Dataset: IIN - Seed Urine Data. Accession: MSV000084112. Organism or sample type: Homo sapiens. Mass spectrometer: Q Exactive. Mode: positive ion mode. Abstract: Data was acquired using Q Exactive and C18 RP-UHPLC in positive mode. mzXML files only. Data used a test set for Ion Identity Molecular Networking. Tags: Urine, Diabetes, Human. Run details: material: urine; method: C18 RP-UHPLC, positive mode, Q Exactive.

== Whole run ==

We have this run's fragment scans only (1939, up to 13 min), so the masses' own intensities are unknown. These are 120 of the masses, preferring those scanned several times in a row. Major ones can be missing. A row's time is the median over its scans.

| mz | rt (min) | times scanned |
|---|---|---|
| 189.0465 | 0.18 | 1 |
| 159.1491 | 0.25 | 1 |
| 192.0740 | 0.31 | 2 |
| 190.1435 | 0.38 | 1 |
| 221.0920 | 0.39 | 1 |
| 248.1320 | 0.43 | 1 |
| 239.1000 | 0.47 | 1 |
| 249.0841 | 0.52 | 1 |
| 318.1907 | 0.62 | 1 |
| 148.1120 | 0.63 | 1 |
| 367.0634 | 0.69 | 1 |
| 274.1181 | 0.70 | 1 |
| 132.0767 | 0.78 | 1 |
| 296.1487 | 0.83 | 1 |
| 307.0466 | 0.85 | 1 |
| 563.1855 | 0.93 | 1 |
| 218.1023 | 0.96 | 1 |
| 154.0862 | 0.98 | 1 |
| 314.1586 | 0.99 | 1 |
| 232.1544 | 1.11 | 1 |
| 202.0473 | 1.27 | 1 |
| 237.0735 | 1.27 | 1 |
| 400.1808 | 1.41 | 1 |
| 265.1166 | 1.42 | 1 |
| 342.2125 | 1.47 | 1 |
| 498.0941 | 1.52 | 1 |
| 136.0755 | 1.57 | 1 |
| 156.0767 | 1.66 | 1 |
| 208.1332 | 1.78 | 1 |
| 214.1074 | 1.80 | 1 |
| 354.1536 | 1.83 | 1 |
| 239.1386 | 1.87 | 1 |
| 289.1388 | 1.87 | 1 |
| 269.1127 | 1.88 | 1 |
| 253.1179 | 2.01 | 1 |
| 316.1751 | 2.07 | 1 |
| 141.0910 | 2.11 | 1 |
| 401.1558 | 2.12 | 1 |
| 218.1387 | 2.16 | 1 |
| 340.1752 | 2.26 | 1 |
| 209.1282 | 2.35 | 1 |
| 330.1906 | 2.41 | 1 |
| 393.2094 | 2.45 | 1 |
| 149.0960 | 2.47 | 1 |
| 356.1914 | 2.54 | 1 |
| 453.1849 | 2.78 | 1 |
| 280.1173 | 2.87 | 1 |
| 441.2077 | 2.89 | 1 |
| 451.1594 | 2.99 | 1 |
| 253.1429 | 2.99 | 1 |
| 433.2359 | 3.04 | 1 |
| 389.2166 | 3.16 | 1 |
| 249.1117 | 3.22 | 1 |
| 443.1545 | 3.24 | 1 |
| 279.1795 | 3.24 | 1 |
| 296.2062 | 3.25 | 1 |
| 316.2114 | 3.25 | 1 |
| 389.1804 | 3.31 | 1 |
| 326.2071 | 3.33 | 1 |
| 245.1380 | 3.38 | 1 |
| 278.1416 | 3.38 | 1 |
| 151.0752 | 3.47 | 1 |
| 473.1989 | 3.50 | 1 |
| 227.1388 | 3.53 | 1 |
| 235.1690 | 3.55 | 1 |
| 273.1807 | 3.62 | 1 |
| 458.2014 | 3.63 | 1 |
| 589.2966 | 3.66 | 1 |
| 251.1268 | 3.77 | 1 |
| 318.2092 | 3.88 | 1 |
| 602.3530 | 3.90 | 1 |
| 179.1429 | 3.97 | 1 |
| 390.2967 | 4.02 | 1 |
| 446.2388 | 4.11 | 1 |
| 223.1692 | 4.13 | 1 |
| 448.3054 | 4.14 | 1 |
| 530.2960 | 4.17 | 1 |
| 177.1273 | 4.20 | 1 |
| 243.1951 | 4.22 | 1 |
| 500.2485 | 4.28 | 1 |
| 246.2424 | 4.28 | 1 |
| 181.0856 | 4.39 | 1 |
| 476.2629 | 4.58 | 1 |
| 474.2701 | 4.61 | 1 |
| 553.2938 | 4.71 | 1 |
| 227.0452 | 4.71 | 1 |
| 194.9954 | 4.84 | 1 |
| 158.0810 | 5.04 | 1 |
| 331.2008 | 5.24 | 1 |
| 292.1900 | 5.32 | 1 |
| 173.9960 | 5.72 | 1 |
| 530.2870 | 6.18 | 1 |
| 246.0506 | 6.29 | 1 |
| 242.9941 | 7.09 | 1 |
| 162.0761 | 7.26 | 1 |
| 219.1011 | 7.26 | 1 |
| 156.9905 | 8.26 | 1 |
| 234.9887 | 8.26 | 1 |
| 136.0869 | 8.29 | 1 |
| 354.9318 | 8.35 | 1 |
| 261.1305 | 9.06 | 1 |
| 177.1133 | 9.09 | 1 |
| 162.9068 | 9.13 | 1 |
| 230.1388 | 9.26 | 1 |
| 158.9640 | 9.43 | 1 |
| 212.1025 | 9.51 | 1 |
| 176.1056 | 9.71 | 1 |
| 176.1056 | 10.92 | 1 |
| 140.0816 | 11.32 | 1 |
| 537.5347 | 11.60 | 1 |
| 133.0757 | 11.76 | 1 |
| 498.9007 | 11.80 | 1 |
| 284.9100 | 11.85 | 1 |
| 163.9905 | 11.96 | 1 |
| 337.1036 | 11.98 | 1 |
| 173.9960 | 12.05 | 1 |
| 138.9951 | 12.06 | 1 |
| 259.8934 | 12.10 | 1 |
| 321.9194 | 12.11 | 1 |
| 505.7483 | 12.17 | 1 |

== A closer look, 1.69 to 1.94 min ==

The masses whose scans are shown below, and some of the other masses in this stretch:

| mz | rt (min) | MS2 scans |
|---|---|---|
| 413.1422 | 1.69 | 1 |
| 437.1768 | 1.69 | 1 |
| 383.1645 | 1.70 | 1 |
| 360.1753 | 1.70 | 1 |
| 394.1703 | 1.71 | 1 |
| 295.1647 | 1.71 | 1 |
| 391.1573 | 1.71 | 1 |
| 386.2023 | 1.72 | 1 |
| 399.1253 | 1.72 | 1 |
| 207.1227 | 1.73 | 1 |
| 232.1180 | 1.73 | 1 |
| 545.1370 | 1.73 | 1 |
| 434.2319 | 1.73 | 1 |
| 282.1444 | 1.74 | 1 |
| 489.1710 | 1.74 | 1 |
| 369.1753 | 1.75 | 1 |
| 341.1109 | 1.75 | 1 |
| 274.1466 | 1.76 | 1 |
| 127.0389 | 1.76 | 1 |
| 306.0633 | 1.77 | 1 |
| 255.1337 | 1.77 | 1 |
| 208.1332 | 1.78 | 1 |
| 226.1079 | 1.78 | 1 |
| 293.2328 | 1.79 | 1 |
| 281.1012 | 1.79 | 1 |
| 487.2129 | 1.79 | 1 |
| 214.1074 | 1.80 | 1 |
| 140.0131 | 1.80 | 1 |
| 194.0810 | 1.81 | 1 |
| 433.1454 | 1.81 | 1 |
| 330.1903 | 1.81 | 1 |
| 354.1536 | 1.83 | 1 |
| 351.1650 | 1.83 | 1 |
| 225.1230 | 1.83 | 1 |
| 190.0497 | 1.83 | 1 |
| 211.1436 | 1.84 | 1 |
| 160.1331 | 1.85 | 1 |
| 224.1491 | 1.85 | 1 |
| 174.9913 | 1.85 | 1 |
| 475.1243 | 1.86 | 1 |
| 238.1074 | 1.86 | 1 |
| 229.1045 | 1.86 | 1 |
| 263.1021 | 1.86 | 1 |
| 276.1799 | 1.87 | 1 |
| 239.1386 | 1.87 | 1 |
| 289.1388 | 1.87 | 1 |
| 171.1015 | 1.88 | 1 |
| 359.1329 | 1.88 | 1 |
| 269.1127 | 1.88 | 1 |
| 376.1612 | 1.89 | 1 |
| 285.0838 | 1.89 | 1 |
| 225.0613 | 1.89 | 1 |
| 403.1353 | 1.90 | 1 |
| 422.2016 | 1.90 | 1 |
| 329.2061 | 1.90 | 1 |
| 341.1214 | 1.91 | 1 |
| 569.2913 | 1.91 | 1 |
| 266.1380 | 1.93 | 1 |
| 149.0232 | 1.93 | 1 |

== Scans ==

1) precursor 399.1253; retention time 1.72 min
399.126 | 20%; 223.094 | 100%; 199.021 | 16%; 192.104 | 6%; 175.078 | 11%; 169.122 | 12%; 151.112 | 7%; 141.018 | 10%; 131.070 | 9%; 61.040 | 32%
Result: Ion C16H24NaO10+, likely [M+Na]+ of C16H24O10; structure open.
Peaks: 131.070 = C6H11O3+; 141.018 = C6H5O4+; 151.112 = C10H15O+; 169.122 = C10H17O2+; 199.021 = C6H8NaO6+; 223.094 = C10H16NaO4+ (C6H8O6 lost); 399.126 = C16H24NaO10+ (precursor)

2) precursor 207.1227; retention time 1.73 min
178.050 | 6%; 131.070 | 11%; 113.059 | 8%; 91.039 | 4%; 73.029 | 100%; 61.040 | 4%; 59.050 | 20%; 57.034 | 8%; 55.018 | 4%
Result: Ion C9H19O5+, likely [M+H]+ of C9H18O5; structure open.
Chance of each structure for C9H18O5 [M+H]+: 4-butoxyoxane-2,3,5-triol, CCCCOC1C(O)COC(O)C1O 0.10; O=C(O)CCOCCCOCCCO (in silico) 0.06; other 0.84
Peaks: 55.018 = C3H3O+; 57.034 = C3H5O+ (C6H14O4 lost); 59.050 = C3H7O+ (C6H12O4 lost); 73.029 = C3H5O2+ (C6H14O3 lost); 91.039 = C3H7O3+ (C6H12O2 lost); 113.059 = C6H9O2+; 131.070 = C6H11O3+ (C3H8O2 lost)

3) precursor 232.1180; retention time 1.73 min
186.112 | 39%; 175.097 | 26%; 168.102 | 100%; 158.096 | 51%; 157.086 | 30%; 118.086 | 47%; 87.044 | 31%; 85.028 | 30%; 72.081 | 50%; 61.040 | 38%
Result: Likely Suberyl glycine, O=C(O)CCCCCCC(=O)NCC(=O)O (C10H17NO5, [M+H]+). Class: Carboxylic acids and derivatives.
Chance of each structure for C10H17NO5 [M+H]+: Suberyl glycine, O=C(O)CCCCCCC(=O)NCC(=O)O 0.70; other 0.30
Peaks: 72.081 = C4H10N+ (C6H8O5 lost); 85.028 = C4H5O2+ (C6H13NO3 lost); 87.044 = C4H7O2+ (piece *CCCC(=O)O); 118.086 = C5H12NO2+ (C5H6O3 lost); 157.086 = C8H13O3+ (piece *C(=O)CCCCCCC(=O)O); 168.102 = C9H14NO2+ (CH2O2 + H2O lost); 175.097 = C8H15O4+ (C2H3NO lost); 186.112 = C9H16NO3+ (CH2O2 lost)

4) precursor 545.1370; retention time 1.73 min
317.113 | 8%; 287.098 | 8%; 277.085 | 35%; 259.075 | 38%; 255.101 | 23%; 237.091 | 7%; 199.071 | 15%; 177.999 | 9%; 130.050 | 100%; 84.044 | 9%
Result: Ion C21H29N4O9S2+, likely [M+H]+ of C21H28N4O9S2; structure open. Class: Carboxylic acids and derivatives. A better scan would help confirm this.
Chance of each structure for C21H28N4O9S2 [M+H]+: NC(CSSCC(NC(=O)CCC(NC(=O)Cc1ccccc1)C(=O)O)C(=O)NCC(=O)O)C(=O)O (in silico) 0.18; other 0.82
Peaks: 84.044 = C4H6NO+; 130.050 = C5H8NO3+; 199.071 = C8H11N2O4+; 277.085 = C10H17N2O5S+

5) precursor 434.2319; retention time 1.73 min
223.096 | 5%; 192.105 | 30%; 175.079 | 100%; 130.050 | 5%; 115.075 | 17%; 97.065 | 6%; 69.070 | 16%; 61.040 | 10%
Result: Formula candidates: C19H36N3O6S+ 0.52. Top candidate: [M+H]+ of C19H35N3O6S. Assuming C19H36N3O6S+: peaks explained: 223.096 C12H15O4+, 192.105 C8H18NO2S+, 175.079 C8H15O2S+, 130.050 C5H8NO3+, 115.075 C6H11O2+, 97.065 C6H9O+, 69.070 C5H9+.

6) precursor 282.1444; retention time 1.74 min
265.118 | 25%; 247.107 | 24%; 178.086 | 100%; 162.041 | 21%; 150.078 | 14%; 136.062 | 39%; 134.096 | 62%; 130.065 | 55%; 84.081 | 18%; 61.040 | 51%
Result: Ion C13H20N3O4+, likely [M+NH4]+ of C13H16N2O4; structure open.
Peaks: 84.081 = C5H10N+ (C8H10N2O4 lost); 130.065 = C9H8N+ (C4H12N2O4 lost); 134.096 = C9H12N+ (C4H8N2O4 lost); 150.078 = C8H10N2O+•; 178.086 = C10H12NO2+ (C3H8N2O2 lost); 247.107 = C13H15N2O3+ (H2O + NH3 lost); 265.118 = C13H17N2O4+ (NH3 lost)

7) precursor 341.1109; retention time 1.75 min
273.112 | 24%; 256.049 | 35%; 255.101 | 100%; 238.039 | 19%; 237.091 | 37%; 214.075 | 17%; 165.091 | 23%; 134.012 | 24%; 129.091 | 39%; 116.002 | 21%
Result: Reads as metal adduct ion.

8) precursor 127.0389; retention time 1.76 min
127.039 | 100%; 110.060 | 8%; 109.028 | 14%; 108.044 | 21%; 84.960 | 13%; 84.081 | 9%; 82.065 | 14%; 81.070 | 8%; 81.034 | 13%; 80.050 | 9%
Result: Mass differences fit H2O to 109.028, CH2O2 to 81.034. By mass alone: 109.028 C6H5O2+, 81.034 C5H5O+.

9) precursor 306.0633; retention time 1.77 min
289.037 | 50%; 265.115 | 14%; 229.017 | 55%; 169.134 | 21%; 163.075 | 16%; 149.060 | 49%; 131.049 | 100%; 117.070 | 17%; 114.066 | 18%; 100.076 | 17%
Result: Formula candidates: C14H13ClN3O3+ 0.60; C13H13N3O4P+ 0.17; C11H16NO7S+ 0.16. Top candidate: [M+H]+ of C14H12ClN3O3. Assuming C14H13ClN3O3+: assigned product ions: 289.037 C14H10ClN2O3+, 229.017 C12H6ClN2O+, 163.075 C10H11O2+, 149.060 C9H9O2+, 131.049 C9H7O+, 117.070 C9H9+, 114.066 C4H8N3O+. Mass differences fit NH3 to 289.037.

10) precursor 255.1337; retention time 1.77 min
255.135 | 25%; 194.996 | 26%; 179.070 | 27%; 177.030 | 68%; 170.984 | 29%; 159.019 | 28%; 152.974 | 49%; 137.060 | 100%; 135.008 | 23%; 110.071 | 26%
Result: Ion formula C12H19N2O4+; adduct and structure open. A better scan would help confirm this.

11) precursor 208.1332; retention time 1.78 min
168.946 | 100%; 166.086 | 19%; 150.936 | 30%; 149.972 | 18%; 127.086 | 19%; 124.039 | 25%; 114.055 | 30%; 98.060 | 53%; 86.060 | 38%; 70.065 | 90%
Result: Ion formula probably C12H18NO2+.
Peaks: 70.065 = C4H8N+ (C8H10O2 lost); 86.060 = C4H8NO+ (C8H10O lost); 98.060 = C5H8NO+ (C7H10O lost); 114.055 = C5H8NO2+ (C7H10 lost); 124.039 = C6H6NO2+ (C6H12 lost); 166.086 = C9H12NO2+ (C3H6 lost)

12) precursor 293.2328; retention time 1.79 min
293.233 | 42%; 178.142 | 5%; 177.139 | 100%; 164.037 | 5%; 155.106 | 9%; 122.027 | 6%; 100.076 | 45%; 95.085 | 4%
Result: Formula candidates: C16H29N4O+ 0.76. Top candidate: [M+H]+ of C16H28N4O. Assuming C16H29N4O+: fragment formulas: 177.139 C11H17N2+, 100.076 C5H10NO+, 95.085 C7H11+.

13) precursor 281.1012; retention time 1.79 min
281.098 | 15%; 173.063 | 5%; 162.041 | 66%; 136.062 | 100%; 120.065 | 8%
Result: By mass alone: 162.041 C6H4N5O+, 136.062 C5H6N5+, 120.065 C4H10NO3+. Possible markers: 136.062 (protonated adenine).

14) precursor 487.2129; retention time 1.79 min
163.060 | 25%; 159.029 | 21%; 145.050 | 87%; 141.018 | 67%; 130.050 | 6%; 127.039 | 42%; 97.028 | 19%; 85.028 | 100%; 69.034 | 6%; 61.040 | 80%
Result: By mass alone: 145.050 C6H9O4+, 141.018 C6H5O4+, 130.050 C5H8NO3+, 127.039 C6H7O3+, 97.028 C5H5O2+, 85.028 C4H5O2+, 69.034 C4H5O+.

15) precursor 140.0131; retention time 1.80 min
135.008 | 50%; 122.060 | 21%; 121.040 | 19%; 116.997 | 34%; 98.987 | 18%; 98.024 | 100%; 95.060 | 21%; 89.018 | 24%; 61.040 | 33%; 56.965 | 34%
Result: Unknown.

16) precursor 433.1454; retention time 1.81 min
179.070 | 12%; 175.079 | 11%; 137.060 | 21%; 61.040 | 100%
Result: Formula candidates: C18H29N2O6S2+ 0.53. Top candidate: [M+H]+ of C18H28N2O6S2. Assuming C18H29N2O6S2+: assigned product ions: 179.070 C10H11O3+, 175.079 C8H15O2S+, 137.060 C8H9O2+.

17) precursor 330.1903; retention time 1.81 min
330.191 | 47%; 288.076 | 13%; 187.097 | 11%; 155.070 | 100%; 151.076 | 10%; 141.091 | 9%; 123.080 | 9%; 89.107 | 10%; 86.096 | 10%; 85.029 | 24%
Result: Ion C16H28NO6+, likely [M+H]+ of C16H27NO6; structure open. Class: Fatty Acyls.
Peaks: 85.029 = C4H5O2+; 86.096 = C5H12N+; 123.080 = C8H11O+; 141.091 = C8H13O2+ (C8H15NO4 lost); 151.076 = C9H11O2+ (C7H17NO4 lost); 155.070 = C8H11O3+ (C8H17NO3 lost); 187.097 = C9H15O4+ (C7H13NO2 lost); 330.191 = C16H28NO6+ (precursor)

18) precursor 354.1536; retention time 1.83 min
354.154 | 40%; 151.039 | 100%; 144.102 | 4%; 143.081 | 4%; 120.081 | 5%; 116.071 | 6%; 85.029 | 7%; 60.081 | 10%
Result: Ion C17H24NO7+, likely [M+H]+ of C17H23NO7; structure open.
Chance of each structure for C17H23NO7 [M+H]+: COc1cc(C(=O)CC(=O)OC(CC(=O)[O-])C[N+](C)(C)C)ccc1O (in silico) 0.19; other 0.81
Peaks: 60.081 = C3H10N+; 85.029 = C4H5O2+; 116.071 = C5H10NO2+; 120.081 = C8H10N+; 144.102 = C7H14NO2+; 151.039 = C8H7O3+; 354.154 = C17H24NO7+ (precursor)

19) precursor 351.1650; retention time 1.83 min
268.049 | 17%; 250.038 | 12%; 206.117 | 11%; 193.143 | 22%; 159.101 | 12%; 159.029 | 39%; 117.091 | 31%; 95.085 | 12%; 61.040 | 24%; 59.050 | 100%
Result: Ion formula probably C15H27O9+.
Peaks: 59.050 = C3H7O+; 95.085 = C7H11+; 117.091 = C6H13O2+; 159.029 = C6H7O5+ (C9H20O4 lost); 159.101 = C8H15O3+ (C7H12O6 lost); 193.143 = C9H21O4+ (C6H6O5 lost)

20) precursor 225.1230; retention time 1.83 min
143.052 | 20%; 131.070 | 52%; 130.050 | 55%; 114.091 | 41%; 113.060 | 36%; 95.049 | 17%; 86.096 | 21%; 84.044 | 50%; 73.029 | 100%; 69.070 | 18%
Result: Ion formula probably C11H17N2O3+.
Peaks: 69.070 = C5H9+ (C6H8N2O3 lost); 73.029 = C3H5O2+ (C8H12N2O lost); 84.044 = C4H6NO+ (C7H11NO2 lost); 86.096 = C5H12N+ (C6H5NO3 lost); 95.049 = C6H7O+ (C5H10N2O2 lost); 113.060 = C6H9O2+ (C5H8N2O lost); 114.091 = C6H12NO+ (C5H5NO2 lost); 130.050 = C5H8NO3+ (C6H9N lost); 131.070 = C6H11O3+ (C5H6N2 lost)

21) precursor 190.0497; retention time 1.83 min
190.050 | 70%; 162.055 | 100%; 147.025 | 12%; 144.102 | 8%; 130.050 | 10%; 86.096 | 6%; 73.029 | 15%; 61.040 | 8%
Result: Ion C10H8NO3+, likely [M+H]+ of C10H7NO3; structure open.
Chance of each structure for C10H7NO3 [M+H]+: Kynurenic acid, O=C(O)c1cc(=O)c2ccccc2[nH]1 0.35; 8-hydroxy-2-quinolinecarboxylic acid, O=C(O)c1ccc2cccc(O)c2n1 0.04; other 0.61
Peaks: 162.055 = C9H8NO2+ (CO lost); 190.050 = C10H8NO3+ (precursor)

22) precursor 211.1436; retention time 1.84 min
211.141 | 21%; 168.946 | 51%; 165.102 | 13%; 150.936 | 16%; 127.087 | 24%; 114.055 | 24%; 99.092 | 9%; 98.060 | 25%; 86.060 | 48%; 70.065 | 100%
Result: Ion C11H19N2O2+, likely [M+H]+ of C11H18N2O2; structure open. Class: Carboxylic acids and derivatives.
Chance of each structure for C11H18N2O2 [M+H]+: Cyclo(proline-leucine), CC(C)CC1NC(=O)C2CCCN2C1=O 0.46; other 0.54
Peaks: 70.065 = C4H8N+ (C7H11NO2 lost); 86.060 = C4H8NO+ (C7H11NO lost); 98.060 = C5H8NO+ (C6H11NO lost); 99.092 = C5H11N2+ (C6H8O2 lost); 114.055 = C5H8NO2+ (C6H11N lost); 127.087 = C6H11N2O+ (C5H8O lost); 165.102 = C9H13N2O+ (C2H6O lost)

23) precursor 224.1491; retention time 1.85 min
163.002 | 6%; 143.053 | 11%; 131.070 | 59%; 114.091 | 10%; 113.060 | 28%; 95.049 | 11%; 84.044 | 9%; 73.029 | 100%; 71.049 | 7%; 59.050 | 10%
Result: Ion formula probably C9H22NO5+.
Chance of each structure for C9H18O5 [M+NH4]+: 2-butoxyoxane-3,4,5-triol, CCCCOC1OCC(O)C(O)C1O 0.07; 2-(2-methylpropoxy)oxane-3,4,5-triol, CC(C)COC1OCC(O)C(O)C1O 0.07; other 0.86
Peaks: 59.050 = C3H7O+ (C6H15NO4 lost); 71.049 = C4H7O+; 73.029 = C3H5O2+; 84.044 = C4H6NO+; 95.049 = C6H7O+; 113.060 = C6H9O2+; 114.091 = C6H12NO+; 131.070 = C6H11O3+

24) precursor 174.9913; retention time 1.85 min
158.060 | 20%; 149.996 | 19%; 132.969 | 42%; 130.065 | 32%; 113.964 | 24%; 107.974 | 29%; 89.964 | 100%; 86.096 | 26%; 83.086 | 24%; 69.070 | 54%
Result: Reads as inorganic or metal-containing ion.

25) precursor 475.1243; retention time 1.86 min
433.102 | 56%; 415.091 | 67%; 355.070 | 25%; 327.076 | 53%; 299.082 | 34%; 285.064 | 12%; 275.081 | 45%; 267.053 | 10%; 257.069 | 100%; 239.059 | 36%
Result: Unassigned.

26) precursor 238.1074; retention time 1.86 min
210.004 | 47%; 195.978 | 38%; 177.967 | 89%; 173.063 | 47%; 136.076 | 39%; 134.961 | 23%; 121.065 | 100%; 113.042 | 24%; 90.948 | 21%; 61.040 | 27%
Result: Ion C12H16NO4+, likely [M+H]+ of C12H15NO4; structure open. Much of the strong signal is not assigned to this ion.

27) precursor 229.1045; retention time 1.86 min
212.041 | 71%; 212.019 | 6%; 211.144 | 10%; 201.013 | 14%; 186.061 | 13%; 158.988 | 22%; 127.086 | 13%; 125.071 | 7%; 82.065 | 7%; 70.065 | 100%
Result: By mass alone: 127.086 C6H11N2O+, 125.071 C6H9N2O+, 82.065 C5H8N+, 70.065 C4H8N+. Possible markers: 70.065 (proline immonium).

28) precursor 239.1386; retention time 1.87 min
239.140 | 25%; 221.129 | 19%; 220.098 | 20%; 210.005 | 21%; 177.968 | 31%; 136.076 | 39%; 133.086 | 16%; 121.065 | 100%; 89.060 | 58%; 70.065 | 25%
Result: Ion C12H19N2O3+, likely [M+NH4]+ of C12H15NO3; structure open.
Peaks: 70.065 = C4H8N+ (C8H11NO3 lost); 121.065 = C8H9O+ (C4H10N2O2 lost); 136.076 = C8H10NO+ (C4H9NO2 lost); 221.129 = C12H17N2O2+ (H2O lost); 239.140 = C12H19N2O3+ (precursor)

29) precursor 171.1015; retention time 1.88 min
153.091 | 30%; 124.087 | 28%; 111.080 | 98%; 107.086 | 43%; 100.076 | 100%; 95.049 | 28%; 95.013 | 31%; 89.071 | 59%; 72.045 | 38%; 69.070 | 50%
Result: Ion C9H15O3+, likely [M+H]+ of C9H14O3; structure open.
Peaks: 69.070 = C5H9+ (C4H6O3 lost); 95.049 = C6H7O+ (C3H8O2 lost); 107.086 = C8H11+ (CH2O2 + H2O lost); 111.080 = C7H11O+ (C2H4O2 lost); 153.091 = C9H13O2+ (H2O lost)

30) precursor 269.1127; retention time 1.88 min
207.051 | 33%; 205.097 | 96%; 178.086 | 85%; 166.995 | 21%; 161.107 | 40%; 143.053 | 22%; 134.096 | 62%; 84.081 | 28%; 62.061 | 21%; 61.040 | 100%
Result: Ion formula probably C12H17N2O5+. The call may need more than this one scan.
Peaks: 62.061 = C2H8NO+; 84.081 = C5H10N+ (C7H7NO5 lost); 134.096 = C9H12N+ (C3H5NO5 lost); 161.107 = C10H13N2+ (C2H4O5 lost); 178.086 = C10H12NO2+ (C2H5NO3 lost); 205.097 = C11H13N2O2+ (CH2O2 + H2O lost)

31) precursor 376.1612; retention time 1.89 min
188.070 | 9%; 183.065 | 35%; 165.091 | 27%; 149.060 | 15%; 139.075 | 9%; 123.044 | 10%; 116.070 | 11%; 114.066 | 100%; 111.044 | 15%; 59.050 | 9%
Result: Ion C16H26NO9+, likely [M+NH4]+ of C16H22O9; structure open.

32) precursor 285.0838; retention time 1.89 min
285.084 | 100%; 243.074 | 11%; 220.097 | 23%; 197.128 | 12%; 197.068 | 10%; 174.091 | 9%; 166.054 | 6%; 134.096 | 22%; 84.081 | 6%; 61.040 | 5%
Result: Ion C13H14N2NaO4+, likely [M+Na]+ of C13H14N2O4; structure open. This ion alone may not settle the call.
Peaks: 84.081 = C5H10N+; 134.096 = C9H12N+ (C4H2NNaO4 lost); 174.091 = C11H12NO+ (C2H2NNaO3 lost); 197.068 = C10H10N2NaO+ (C3H4O3 lost); 220.097 = C12H14NO3+ (CNNaO lost); 243.074 = C11H12N2NaO3+ (C2H2O lost); 285.084 = C13H14N2NaO4+ (precursor)

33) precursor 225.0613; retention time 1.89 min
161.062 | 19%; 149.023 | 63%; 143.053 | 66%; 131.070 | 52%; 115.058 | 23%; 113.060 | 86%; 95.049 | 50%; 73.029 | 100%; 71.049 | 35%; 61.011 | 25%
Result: By mass alone: 73.029 C3H5O2+.

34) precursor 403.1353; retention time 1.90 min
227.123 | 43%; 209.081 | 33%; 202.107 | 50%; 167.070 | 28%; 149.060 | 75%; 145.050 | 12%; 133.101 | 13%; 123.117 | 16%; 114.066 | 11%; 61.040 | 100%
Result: Formula candidates: C16H23N2O10+ 0.26. By mass alone: 145.050 C6H9O4+, 133.101 C10H13+, 123.117 C9H15+, 114.066 C4H8N3O+.

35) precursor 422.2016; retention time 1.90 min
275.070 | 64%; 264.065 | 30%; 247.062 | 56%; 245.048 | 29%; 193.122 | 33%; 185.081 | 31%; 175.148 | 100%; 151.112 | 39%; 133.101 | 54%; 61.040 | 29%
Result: Ion formula probably C18H32NO10+.
Peaks: 133.101 = C10H13+; 151.112 = C10H15O+; 175.148 = C13H19+; 185.081 = C9H13O4+; 193.122 = C12H17O2+

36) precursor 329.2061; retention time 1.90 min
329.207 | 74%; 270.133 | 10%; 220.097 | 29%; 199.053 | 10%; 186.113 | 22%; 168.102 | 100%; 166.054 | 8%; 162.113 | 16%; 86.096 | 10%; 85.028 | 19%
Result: Ion C16H29N2O5+, likely [M+H]+ of C16H28N2O5; structure open.
Chance of each structure for C16H28N2O5 [M+H]+: C[N+](C)(C)CC(CC(=O)[O-])OC(=O)CCC(=O)N1CCCCC1 (in silico) 0.18; other 0.82
Peaks: 85.028 = C4H5O2+; 86.096 = C5H12N+; 162.113 = C7H16NO3+ (C9H13NO2 lost); 168.102 = C9H14NO2+ (C7H15NO3 lost); 186.113 = C9H16NO3+ (C7H13NO2 lost); 270.133 = C13H20NO5+ (C3H9N lost); 329.207 = C16H29N2O5+ (precursor)

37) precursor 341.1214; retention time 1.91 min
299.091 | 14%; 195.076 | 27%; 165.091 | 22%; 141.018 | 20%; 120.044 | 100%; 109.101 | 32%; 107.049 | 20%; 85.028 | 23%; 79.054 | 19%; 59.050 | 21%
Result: Ion formula probably C16H21O8+. This ion alone may not settle the call.
Peaks: 59.050 = C3H7O+; 79.054 = C6H7+; 85.028 = C4H5O2+; 107.049 = C7H7O+; 109.101 = C8H13+; 141.018 = C6H5O4+; 165.091 = C10H13O2+ (C6H8O6 lost)

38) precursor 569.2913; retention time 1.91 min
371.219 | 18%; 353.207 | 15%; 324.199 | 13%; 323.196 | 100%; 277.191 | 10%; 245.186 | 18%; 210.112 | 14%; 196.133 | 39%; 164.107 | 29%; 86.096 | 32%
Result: Mass differences fit C12H20O10 to 245.186. By mass alone: 164.107 C10H14NO+, 86.096 C5H12N+. Possible markers: 86.096 (leucine or isoleucine immonium).

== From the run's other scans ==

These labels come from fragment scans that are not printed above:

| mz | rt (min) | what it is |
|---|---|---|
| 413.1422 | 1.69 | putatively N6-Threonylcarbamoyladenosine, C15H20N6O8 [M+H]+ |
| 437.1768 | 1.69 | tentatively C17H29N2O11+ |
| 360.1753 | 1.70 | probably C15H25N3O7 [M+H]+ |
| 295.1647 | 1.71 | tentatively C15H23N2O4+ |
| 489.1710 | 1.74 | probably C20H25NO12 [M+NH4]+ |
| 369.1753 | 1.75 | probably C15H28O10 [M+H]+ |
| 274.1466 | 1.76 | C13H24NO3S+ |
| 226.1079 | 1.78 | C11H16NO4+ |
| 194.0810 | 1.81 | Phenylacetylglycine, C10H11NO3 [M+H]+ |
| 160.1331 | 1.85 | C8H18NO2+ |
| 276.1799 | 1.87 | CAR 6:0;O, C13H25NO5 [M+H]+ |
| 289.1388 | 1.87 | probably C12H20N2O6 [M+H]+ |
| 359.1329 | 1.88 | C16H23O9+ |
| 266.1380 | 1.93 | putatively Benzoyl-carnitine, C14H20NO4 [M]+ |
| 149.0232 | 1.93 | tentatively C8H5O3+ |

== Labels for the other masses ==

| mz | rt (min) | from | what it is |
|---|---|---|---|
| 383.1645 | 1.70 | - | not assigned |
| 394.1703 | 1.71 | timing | probably [M+NH4]+ of the molecule that gives 399.1253 (C16H24O10) |
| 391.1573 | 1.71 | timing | probably [M+Na]+ of the molecule that gives 369.1753 (C15H28O10) |
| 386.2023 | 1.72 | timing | probably [M+NH4]+ of the molecule that gives 369.1753 (C15H28O10) |
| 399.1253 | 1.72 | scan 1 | probably C16H24O10 [M+Na]+ |
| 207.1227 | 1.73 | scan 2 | probably C9H18O5 [M+H]+ |
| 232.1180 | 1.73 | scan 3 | likely Suberyl glycine, C10H17NO5 [M+H]+ |
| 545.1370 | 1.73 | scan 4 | probably C21H28N4O9S2 [M+H]+ |
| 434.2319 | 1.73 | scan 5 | not assigned |
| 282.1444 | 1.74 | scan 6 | probably C13H16N2O4 [M+NH4]+ |
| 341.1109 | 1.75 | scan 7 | probably a metal adduct ion |
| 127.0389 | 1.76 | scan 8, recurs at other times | not assigned (perhaps background, or a peak's tail) |
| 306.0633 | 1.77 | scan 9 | not assigned |
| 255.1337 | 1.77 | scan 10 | probably C12H19N2O4+ |
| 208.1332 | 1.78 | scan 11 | tentatively C12H18NO2+ |
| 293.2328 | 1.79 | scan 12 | not assigned |
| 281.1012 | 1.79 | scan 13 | not assigned |
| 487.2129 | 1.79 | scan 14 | not assigned |
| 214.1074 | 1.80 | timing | probably [M+H-H2O]+ of the molecule that gives 232.1180 (likely Suberyl glycine) |
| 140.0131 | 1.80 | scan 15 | not assigned |
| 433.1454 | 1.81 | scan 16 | not assigned |
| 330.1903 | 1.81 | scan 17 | probably C16H27NO6 [M+H]+ |
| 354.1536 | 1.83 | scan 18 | probably C17H23NO7 [M+H]+ |
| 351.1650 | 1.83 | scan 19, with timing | probably [M+H-H2O]+ of the molecule that gives 369.1753 (C15H28O10) |
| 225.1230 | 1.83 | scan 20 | tentatively C11H17N2O3+ |
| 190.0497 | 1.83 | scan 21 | probably C10H7NO3 [M+H]+ |
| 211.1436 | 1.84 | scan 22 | probably C11H18N2O2 [M+H]+ |
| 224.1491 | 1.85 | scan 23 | tentatively C9H22NO5+ |
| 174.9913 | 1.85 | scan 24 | probably an inorganic or metal-containing ion |
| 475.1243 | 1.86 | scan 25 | not assigned |
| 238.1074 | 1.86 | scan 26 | probably C12H15NO4 [M+H]+ (the spectrum may be mixed) |
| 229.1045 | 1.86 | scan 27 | not assigned |
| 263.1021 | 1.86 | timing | probably [M+H]+ of the molecule that gives 285.0838 (C13H14N2O4) |
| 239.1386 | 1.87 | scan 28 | probably C12H15NO3 [M+NH4]+ |
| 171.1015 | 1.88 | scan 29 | probably C9H14O3 [M+H]+ |
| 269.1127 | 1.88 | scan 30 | tentatively C12H17N2O5+ |
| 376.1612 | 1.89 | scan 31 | probably C16H22O9 [M+NH4]+ |
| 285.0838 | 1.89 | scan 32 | probably C13H14N2O4 [M+Na]+ |
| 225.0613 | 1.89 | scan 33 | not assigned |
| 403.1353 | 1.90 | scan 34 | not assigned |
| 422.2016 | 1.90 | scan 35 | tentatively C18H32NO10+ |
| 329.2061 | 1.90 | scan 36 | probably C16H28N2O5 [M+H]+ |
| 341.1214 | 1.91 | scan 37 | tentatively C16H21O8+ |
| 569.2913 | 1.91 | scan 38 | not assigned |

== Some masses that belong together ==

- At 1.72 min, 2 masses probably come from one molecule, C16H24O10: 399.1253 [M+Na]+ and 394.1703 [M+NH4]+.
- At 1.73 min, 2 masses probably come from one molecule, likely Suberyl glycine (C10H17NO5): 232.1180 [M+H]+ and 214.1074 [M+H-H2O]+.
- At 1.75 min, 4 masses probably come from one molecule, C15H28O10: 369.1753 [M+H]+, 391.1573 [M+Na]+, 386.2023 [M+NH4]+ and 351.1650 [M+H-H2O]+.
- At 1.89 min, 2 masses probably come from one molecule, C13H14N2O4: 285.0838 [M+Na]+ and 263.1021 [M+H]+.